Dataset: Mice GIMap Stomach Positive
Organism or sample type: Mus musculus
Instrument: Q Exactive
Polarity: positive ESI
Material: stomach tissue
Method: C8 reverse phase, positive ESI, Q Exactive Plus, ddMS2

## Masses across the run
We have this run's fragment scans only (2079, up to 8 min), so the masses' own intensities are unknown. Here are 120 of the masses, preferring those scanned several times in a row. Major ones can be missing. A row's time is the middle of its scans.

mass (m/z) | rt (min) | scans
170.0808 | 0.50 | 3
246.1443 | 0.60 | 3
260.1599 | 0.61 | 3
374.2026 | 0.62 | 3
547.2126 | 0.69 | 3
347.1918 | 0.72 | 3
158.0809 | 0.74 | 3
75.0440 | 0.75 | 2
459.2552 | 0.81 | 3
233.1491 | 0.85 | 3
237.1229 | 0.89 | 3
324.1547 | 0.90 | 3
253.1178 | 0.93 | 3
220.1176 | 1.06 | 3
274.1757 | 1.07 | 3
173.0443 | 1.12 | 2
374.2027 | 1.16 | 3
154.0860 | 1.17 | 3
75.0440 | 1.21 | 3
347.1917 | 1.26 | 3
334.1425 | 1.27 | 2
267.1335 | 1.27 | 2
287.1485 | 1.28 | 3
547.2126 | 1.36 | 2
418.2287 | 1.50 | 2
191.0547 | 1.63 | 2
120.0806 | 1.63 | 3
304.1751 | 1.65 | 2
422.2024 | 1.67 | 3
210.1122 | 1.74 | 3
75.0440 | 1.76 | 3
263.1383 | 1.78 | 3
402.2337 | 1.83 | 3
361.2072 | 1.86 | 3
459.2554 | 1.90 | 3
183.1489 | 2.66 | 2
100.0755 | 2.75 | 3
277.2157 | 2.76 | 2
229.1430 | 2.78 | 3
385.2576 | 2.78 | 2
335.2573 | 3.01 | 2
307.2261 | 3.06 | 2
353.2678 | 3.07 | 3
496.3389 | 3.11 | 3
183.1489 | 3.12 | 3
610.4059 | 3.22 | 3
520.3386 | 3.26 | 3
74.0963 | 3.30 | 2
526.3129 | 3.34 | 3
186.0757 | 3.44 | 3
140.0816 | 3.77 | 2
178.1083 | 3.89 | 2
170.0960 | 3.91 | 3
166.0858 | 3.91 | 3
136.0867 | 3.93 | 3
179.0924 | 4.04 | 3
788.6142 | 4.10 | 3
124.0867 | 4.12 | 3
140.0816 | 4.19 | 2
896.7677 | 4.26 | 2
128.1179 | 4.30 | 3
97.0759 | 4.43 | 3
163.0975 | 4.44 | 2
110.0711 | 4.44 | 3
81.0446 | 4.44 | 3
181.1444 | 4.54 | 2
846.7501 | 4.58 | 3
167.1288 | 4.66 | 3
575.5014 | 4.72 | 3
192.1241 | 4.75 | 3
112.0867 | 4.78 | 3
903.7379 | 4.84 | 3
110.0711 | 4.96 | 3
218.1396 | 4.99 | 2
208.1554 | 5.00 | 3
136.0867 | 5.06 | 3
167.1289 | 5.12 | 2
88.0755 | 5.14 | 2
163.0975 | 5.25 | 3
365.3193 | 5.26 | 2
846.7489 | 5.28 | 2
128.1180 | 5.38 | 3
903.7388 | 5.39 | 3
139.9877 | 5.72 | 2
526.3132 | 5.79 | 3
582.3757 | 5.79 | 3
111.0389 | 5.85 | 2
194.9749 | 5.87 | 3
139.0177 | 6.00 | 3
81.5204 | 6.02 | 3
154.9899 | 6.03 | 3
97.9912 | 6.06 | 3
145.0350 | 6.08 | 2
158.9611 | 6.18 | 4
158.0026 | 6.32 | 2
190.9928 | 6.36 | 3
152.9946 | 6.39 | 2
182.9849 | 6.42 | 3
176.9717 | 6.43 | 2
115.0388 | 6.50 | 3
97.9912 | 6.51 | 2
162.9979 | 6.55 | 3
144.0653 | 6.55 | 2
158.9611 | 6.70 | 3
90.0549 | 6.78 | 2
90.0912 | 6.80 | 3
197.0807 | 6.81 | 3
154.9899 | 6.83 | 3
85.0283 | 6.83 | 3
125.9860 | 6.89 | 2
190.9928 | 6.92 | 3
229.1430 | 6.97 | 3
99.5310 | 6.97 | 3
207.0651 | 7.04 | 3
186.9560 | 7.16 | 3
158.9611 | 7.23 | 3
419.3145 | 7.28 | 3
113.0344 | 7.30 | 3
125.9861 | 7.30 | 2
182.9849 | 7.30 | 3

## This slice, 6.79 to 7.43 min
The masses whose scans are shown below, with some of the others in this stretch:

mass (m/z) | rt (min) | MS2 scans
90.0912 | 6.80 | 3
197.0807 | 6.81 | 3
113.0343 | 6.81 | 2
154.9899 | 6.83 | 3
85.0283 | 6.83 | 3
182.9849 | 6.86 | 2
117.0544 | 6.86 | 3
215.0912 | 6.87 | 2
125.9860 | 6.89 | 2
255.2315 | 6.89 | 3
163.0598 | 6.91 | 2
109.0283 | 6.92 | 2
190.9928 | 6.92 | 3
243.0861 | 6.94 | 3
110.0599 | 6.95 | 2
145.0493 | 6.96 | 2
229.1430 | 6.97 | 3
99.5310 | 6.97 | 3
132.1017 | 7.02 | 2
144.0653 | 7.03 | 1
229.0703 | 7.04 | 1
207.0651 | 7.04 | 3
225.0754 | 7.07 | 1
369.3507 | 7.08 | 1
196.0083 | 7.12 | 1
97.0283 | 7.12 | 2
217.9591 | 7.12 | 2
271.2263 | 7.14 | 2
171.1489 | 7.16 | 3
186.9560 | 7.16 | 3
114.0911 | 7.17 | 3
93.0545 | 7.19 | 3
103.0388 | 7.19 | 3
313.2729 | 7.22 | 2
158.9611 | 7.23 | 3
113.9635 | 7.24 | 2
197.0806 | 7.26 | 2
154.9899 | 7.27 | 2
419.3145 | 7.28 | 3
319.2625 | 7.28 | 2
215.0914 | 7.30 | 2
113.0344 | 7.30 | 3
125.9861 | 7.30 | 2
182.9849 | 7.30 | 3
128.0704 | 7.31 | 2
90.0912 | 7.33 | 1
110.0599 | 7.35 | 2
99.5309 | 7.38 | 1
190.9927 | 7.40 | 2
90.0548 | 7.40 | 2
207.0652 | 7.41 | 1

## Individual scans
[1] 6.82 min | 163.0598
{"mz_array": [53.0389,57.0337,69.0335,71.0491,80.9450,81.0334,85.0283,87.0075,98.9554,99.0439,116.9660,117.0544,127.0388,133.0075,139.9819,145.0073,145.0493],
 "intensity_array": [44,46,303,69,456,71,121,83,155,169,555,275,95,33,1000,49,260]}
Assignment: Composition C6H11O5+; not identified further. Much of the strong signal is not assigned to this ion.

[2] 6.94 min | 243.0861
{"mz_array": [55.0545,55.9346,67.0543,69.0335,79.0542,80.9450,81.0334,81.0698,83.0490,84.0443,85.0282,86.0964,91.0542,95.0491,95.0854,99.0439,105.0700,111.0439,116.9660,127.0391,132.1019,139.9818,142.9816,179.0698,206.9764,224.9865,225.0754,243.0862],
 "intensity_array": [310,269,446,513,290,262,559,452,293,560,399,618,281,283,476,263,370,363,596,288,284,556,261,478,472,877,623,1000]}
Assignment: Losses from the precursor: H2O to 225.0754, CH2O2 + H2O to 179.0698, C6H10O5 to 81.0334, C6H8O6 to 67.0543. Small ions: 127.0391 C6H7O3+, 111.0439 C6H7O2+, 105.0700 C8H9+, 99.0439 C5H7O2+, 95.0854 C7H11+, 95.0491 C6H7O+, 91.0542 C7H7+, 85.0282 C4H5O2+, 84.0443 C4H6NO+, 83.0490 C5H7O+, 81.0698 C6H9+, 81.0334 C5H5O+, 79.0542 C6H7+, 69.0335 C4H5O+, 67.0543 C5H7+, 55.0545 C4H7+. No formula scored well. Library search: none.

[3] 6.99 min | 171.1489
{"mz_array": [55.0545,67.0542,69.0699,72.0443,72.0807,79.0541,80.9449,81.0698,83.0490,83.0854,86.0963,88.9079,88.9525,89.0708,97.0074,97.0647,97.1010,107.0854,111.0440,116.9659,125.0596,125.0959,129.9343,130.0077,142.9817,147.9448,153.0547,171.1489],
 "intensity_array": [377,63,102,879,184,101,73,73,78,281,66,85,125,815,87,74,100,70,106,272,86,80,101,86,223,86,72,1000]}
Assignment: C9H19N2O+; most likely C9H18N2O as [M+H]+. No structure assigned. Estimated probability 0.94.
Possible structures for C9H18N2O [M+H]+ (probability):
3-Cyclohexyl-1,1-dimethylurea, CN(C)C(=O)NC1CCCCC1: 21%
none of these: 79%
Peaks:
m/z 171.1489 C9H19N2O+ precursor
m/z 125.0959 C8H13O+
m/z 107.0854 C8H11+
m/z 97.1010 C7H13+
m/z 97.0647 C6H9O+
m/z 89.0708 C3H9N2O+
m/z 86.0963 C5H12N+
m/z 83.0854 C6H11+
m/z 83.0490 C5H7O+
m/z 81.0698 C6H9+
m/z 79.0541 C6H7+
m/z 72.0807 C4H10N+
m/z 72.0443 C3H6NO+
m/z 69.0699 C5H9+
m/z 67.0542 C5H7+
m/z 55.0545 C4H7+

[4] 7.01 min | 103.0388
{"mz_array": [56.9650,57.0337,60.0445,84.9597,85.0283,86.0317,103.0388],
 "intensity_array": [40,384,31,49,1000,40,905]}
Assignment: Best ion formula, uncertain: C4H7O3+. Estimated probability 0.58.
Peaks:
m/z 103.0388 C4H7O3+ precursor
m/z 85.0283 C4H5O2+
m/z 57.0337 C3H5O+

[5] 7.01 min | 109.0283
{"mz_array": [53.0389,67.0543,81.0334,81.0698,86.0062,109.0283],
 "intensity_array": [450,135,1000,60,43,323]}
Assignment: Composition C6H5O2+; not identified further. Estimated probability 1.00.
Possible structures (probability):
1,4-benzoquinone, O=C1C=CC(=O)C=C1 as [M+H]+: 27%
5-Hydroxymethyl-2-furancarboxaldehyde, O=Cc1ccc(CO)o1 as [M+H-H2O]+: 10%
1,2-Benzoquinone, O=C1C=CC=CC1=O as [M+H]+: 6%
none of these: 57%
Peaks:
m/z 109.0283 C6H5O2+ precursor
m/z 81.0334 C5H5O+
m/z 53.0389 C4H5+

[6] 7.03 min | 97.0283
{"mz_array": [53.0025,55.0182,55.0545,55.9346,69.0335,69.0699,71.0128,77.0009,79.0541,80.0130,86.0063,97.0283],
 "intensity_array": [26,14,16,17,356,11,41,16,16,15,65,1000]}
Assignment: C5H5O2+; most likely C5H4O2 as [M+H]+. No structure assigned. A better scan would help confirm this. Estimated probability 0.81.
Possible structures for C5H4O2 [M+H]+ (probability):
4-Pyrone, O=c1ccocc1: 13%
4-Cyclopentene-1,3-dione, O=C1C=CC(=O)C1: 3%
2-Pyrone, O=c1cccco1: 3%
C#CC(=O)C=CO (in silico): 3%
none of these: 78%
Peaks:
m/z 97.0283 C5H5O2+ precursor
m/z 71.0128 C3H3O2+
m/z 69.0335 C4H5O+
m/z 53.0025 C3HO+

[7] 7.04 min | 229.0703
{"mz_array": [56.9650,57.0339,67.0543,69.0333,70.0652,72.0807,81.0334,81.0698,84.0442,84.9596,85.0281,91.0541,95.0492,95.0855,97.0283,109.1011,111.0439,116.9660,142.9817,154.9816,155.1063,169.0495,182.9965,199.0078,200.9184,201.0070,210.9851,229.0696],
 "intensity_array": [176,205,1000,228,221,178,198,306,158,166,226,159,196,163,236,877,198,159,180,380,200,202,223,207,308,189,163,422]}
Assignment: Losses from the precursor: C2H4O2 to 169.0495, C5H8O4 to 97.0283. Small ions: 169.0495 C8H9O4+, 111.0439 C6H7O2+, 97.0283 C5H5O2+, 95.0855 C7H11+, 95.0492 C6H7O+, 91.0541 C7H7+, 85.0281 C4H5O2+, 84.0442 C4H6NO+, 81.0698 C6H9+, 81.0334 C5H5O+, 70.0652 C4H8N+, 69.0333 C4H5O+, 67.0543 C5H7+, 57.0339 C3H5O+. No formula scored well. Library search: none.

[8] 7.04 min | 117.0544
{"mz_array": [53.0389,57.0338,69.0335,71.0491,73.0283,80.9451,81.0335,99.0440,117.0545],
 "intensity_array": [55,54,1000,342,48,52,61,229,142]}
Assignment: Composition C5H9O3+; not identified further. Estimated probability 1.00.
Peaks:
m/z 117.0545 C5H9O3+ precursor
m/z 99.0440 C5H7O2+
m/z 81.0335 C5H5O+
m/z 73.0283 C3H5O2+
m/z 71.0491 C4H7O+
m/z 69.0335 C4H5O+
m/z 57.0338 C3H5O+
m/z 53.0389 C4H5+

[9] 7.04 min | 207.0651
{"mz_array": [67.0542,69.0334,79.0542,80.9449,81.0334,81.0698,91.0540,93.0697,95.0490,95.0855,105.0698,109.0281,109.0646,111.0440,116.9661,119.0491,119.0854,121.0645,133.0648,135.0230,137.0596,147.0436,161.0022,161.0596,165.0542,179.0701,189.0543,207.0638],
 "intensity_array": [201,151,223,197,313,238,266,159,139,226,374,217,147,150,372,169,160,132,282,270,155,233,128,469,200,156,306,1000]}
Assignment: Composition C11H11O4+; not identified further. Estimated probability 0.98.
Peaks:
m/z 207.0638 C11H11O4+ precursor
m/z 189.0543 C11H9O3+
m/z 179.0701 C10H11O3+
m/z 165.0542 C9H9O3+
m/z 161.0596 C10H9O2+
m/z 147.0436 C9H7O2+
m/z 137.0596 C8H9O2+
m/z 133.0648 C9H9O+
m/z 121.0645 C8H9O+
m/z 119.0854 C9H11+
m/z 119.0491 C8H7O+
m/z 111.0440 C6H7O2+
m/z 109.0646 C7H9O+
m/z 109.0281 C6H5O2+
m/z 105.0698 C8H9+
m/z 95.0490 C6H7O+
m/z 93.0697 C7H9+
m/z 91.0540 C7H7+
m/z 81.0334 C5H5O+
m/z 79.0542 C6H7+
m/z 69.0334 C4H5O+
m/z 67.0542 C5H7+

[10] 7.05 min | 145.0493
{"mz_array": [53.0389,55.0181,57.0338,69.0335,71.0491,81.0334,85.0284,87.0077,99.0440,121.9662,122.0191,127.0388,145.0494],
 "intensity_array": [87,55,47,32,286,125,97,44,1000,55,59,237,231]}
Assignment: Composition C6H9O4+; not identified further. May be an in-source fragment. Estimated probability 1.00.
Peaks:
m/z 145.0494 C6H9O4+ precursor
m/z 127.0388 C6H7O3+
m/z 99.0440 C5H7O2+
m/z 87.0077 C3H3O3+
m/z 85.0284 C4H5O2+
m/z 81.0334 C5H5O+
m/z 71.0491 C4H7O+
m/z 57.0338 C3H5O+
m/z 55.0181 C3H3O+
m/z 53.0389 C4H5+

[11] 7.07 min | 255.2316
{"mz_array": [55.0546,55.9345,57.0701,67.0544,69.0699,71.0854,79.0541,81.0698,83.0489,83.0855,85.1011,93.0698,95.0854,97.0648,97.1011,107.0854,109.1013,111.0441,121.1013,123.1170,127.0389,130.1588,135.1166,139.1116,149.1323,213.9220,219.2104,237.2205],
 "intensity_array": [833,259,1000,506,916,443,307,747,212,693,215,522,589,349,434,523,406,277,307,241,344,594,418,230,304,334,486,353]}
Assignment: Composition C16H31O2+; not identified further. Estimated probability 1.00.
Peaks:
m/z 237.2205 C16H29O+
m/z 219.2104 C16H27+
m/z 139.1116 C9H15O+
m/z 135.1166 C10H15+
m/z 123.1170 C9H15+
m/z 121.1013 C9H13+
m/z 109.1013 C8H13+
m/z 107.0854 C8H11+
m/z 97.1011 C7H13+
m/z 97.0648 C6H9O+
m/z 95.0854 C7H11+
m/z 93.0698 C7H9+
m/z 85.1011 C6H13+
m/z 83.0855 C6H11+
m/z 83.0489 C5H7O+
m/z 81.0698 C6H9+
m/z 79.0541 C6H7+
m/z 71.0854 C5H11+
m/z 69.0699 C5H9+
m/z 67.0544 C5H7+
m/z 57.0701 C4H9+
m/z 55.0546 C4H7+

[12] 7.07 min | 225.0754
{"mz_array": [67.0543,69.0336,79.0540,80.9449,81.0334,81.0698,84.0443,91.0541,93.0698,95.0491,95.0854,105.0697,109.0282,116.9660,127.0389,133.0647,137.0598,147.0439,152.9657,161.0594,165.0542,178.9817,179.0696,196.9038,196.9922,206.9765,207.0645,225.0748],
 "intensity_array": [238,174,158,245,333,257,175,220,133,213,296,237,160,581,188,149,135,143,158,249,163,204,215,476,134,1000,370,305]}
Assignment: Losses from the precursor: H2O to 207.0645, CH2O2 to 179.0696, C2H4O2 to 165.0542, CH2O2 + H2O to 161.0594. Small ions: 137.0598 C8H9O2+, 127.0389 C6H7O3+, 109.0282 C6H5O2+, 105.0697 C8H9+, 95.0854 C7H11+, 95.0491 C6H7O+, 93.0698 C7H9+, 91.0541 C7H7+, 84.0443 C4H6NO+, 81.0698 C6H9+, 81.0334 C5H5O+, 79.0540 C6H7+, 69.0336 C4H5O+, 67.0543 C5H7+. No formula scored well. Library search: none.

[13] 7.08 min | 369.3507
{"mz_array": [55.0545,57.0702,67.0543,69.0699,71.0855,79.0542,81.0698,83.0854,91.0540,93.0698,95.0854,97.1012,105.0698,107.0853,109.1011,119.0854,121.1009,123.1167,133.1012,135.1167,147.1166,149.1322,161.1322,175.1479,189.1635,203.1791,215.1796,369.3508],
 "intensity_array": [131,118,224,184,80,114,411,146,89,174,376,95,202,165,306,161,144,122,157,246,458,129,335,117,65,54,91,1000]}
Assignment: Composition C27H45+; not identified further. Estimated probability 1.00.
Peaks:
m/z 369.3508 C27H45+ precursor
m/z 215.1796 C16H23+
m/z 203.1791 C15H23+
m/z 189.1635 C14H21+
m/z 175.1479 C13H19+
m/z 161.1322 C12H17+
m/z 149.1322 C11H17+
m/z 147.1166 C11H15+
m/z 135.1167 C10H15+
m/z 133.1012 C10H13+
m/z 123.1167 C9H15+
m/z 121.1009 C9H13+
m/z 119.0854 C9H11+
m/z 109.1011 C8H13+
m/z 107.0853 C8H11+
m/z 105.0698 C8H9+
m/z 97.1012 C7H13+
m/z 95.0854 C7H11+
m/z 93.0698 C7H9+
m/z 91.0540 C7H7+
m/z 83.0854 C6H11+
m/z 81.0698 C6H9+
m/z 79.0542 C6H7+
m/z 71.0855 C5H11+
m/z 69.0699 C5H9+
m/z 67.0543 C5H7+
m/z 57.0702 C4H9+
m/z 55.0545 C4H7+

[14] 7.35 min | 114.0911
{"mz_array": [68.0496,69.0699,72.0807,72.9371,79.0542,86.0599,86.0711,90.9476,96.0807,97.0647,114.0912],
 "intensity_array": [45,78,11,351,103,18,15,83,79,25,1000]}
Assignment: C6H12NO+; most likely C6H11NO as [M+H]+. No structure assigned.

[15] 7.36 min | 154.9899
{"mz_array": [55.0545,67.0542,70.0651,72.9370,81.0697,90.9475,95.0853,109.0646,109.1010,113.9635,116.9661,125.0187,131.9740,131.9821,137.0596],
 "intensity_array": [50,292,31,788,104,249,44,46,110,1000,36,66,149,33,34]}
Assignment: Reads as iron adduct ion (FeC4H7N2O+). Estimated probability 0.91.

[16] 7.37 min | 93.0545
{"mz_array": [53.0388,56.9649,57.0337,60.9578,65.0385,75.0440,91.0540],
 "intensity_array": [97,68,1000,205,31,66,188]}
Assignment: [M+H]+ of C3H8O3; a weak lead is Glycerol, OCC(O)CO or something close to it. Estimated probability 0.51. Likely class: Organooxygen compounds.
Possible structures for C3H8O3 [M+H]+ (probability):
Glycerol, OCC(O)CO: 49%
none of these: 51%
Peaks:
m/z 75.0440 C3H7O2+
m/z 57.0337 C3H5O+

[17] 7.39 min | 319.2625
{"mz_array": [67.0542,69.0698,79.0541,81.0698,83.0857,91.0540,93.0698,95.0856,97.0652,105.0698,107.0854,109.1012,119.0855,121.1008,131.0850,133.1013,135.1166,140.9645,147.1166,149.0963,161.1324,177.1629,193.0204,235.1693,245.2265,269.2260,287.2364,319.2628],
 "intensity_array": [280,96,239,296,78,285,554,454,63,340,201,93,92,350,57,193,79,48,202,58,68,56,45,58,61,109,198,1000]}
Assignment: A weak lead: FA 20:3;O methyl ester, C21H36O3, [M+H-H2O]+. Estimated probability 0.72.
Peaks:
m/z 319.2628 C21H35O2+ precursor
m/z 287.2364 C20H31O+
m/z 269.2260 C20H29+
m/z 245.2265 C18H29+
m/z 235.1693 C15H23O2+
m/z 177.1629 C13H21+
m/z 161.1324 C12H17+
m/z 149.0963 C10H13O+
m/z 147.1166 C11H15+
m/z 135.1166 C10H15+
m/z 133.1013 C10H13+
m/z 131.0850 C10H11+
m/z 121.1008 C9H13+
m/z 119.0855 C9H11+
m/z 109.1012 C8H13+
m/z 107.0854 C8H11+
m/z 105.0698 C8H9+
m/z 97.0652 C6H9O+
m/z 95.0856 C7H11+
m/z 93.0698 C7H9+
m/z 91.0540 C7H7+
m/z 83.0857 C6H11+
m/z 81.0698 C6H9+
m/z 79.0541 C6H7+
m/z 69.0698 C5H9+
m/z 67.0542 C5H7+

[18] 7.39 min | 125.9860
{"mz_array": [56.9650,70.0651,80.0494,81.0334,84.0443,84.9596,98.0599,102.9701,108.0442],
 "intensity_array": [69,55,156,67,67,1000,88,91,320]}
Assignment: Reads as calcium adduct ion (CaC3H4NO2+). Estimated probability 0.65.

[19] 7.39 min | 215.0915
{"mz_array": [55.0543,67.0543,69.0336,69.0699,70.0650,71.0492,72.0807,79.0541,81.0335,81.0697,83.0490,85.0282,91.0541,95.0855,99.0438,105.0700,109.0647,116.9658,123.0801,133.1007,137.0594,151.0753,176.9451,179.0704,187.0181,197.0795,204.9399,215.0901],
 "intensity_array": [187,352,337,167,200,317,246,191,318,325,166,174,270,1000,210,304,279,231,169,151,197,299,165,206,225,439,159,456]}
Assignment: Losses from the precursor: 2 H2O to 179.0704, CH2O2 + H2O to 151.0753, C5H8O4 to 83.0490, C6H10O4 to 69.0336. Small ions: 151.0753 C9H11O2+, 137.0594 C8H9O2+, 123.0801 C8H11O+, 109.0647 C7H9O+, 105.0700 C8H9+, 99.0438 C5H7O2+, 95.0855 C7H11+, 91.0541 C7H7+, 85.0282 C4H5O2+, 83.0490 C5H7O+, 81.0697 C6H9+, 81.0335 C5H5O+, 79.0541 C6H7+, 72.0807 C4H10N+, 71.0492 C4H7O+, 70.0650 C4H8N+, 69.0699 C5H9+, 69.0336 C4H5O+, 67.0543 C5H7+, 55.0543 C4H7+. No formula scored well. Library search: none.

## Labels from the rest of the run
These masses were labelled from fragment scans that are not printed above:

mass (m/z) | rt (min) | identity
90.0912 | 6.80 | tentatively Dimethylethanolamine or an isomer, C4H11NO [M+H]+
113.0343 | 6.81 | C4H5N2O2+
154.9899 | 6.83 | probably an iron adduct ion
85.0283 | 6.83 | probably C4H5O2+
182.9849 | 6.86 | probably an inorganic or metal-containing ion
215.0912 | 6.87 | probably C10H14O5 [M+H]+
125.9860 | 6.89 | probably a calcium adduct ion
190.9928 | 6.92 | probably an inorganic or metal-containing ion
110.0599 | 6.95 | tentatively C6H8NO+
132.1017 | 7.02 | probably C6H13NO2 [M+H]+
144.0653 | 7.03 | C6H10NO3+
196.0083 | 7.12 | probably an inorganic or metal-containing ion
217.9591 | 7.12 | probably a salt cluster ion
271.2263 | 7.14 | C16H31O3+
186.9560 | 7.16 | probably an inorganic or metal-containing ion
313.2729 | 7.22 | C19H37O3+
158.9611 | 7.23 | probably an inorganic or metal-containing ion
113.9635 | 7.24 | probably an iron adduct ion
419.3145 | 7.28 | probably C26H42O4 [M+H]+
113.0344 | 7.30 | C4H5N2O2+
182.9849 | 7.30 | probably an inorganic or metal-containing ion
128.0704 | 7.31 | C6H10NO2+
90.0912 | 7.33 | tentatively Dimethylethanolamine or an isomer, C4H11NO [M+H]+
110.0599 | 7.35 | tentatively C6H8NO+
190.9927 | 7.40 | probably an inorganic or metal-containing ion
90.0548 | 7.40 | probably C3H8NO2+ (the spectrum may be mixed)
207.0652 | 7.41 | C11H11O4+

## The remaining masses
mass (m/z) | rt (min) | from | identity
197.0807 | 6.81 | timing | probably [M+H-H2O]+ of the molecule that gives 215.0912 (C10H14O5)
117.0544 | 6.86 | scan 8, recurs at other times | C5H9O3+ (perhaps background, or a peak's tail)
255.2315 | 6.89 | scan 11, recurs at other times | C16H31O2+ (perhaps background, or a peak's tail)
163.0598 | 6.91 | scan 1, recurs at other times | probably C6H11O5+ (the spectrum may be mixed) (perhaps background, or a peak's tail)
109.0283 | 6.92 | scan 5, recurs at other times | C6H5O2+ (perhaps background, or a peak's tail)
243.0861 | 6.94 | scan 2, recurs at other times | not assigned (perhaps background, or a peak's tail)
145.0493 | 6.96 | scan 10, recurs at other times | C6H9O4+ (perhaps background, or a peak's tail)
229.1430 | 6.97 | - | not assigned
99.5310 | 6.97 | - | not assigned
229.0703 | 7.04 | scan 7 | not assigned
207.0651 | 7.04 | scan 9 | C11H11O4+
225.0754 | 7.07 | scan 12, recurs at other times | not assigned (perhaps background, or a peak's tail)
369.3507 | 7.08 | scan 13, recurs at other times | C27H45+ (perhaps background, or a peak's tail)
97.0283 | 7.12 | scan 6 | probably C5H4O2 [M+H]+
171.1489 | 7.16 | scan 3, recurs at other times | probably C9H18N2O [M+H]+ (perhaps background, or a peak's tail)
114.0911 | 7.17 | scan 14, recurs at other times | probably C6H11NO [M+H]+ (perhaps background, or a peak's tail)
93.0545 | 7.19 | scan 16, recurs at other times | tentatively Glycerol or an isomer, C3H8O3 [M+H]+ (perhaps background, or a peak's tail)
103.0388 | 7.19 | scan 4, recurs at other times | tentatively C4H7O3+ (perhaps background, or a peak's tail)
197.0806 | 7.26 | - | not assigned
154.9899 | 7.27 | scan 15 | probably an iron adduct ion
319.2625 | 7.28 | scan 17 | tentatively FA 20:3;O methyl ester, C21H36O3 [M+H-H2O]+
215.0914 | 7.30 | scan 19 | not assigned
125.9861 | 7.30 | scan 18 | probably a calcium adduct ion
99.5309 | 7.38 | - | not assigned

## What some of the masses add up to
- At 6.87 min, 2 masses probably come from one molecule, C10H14O5: 215.0912 [M+H]+ and 197.0807 [M+H-H2O]+.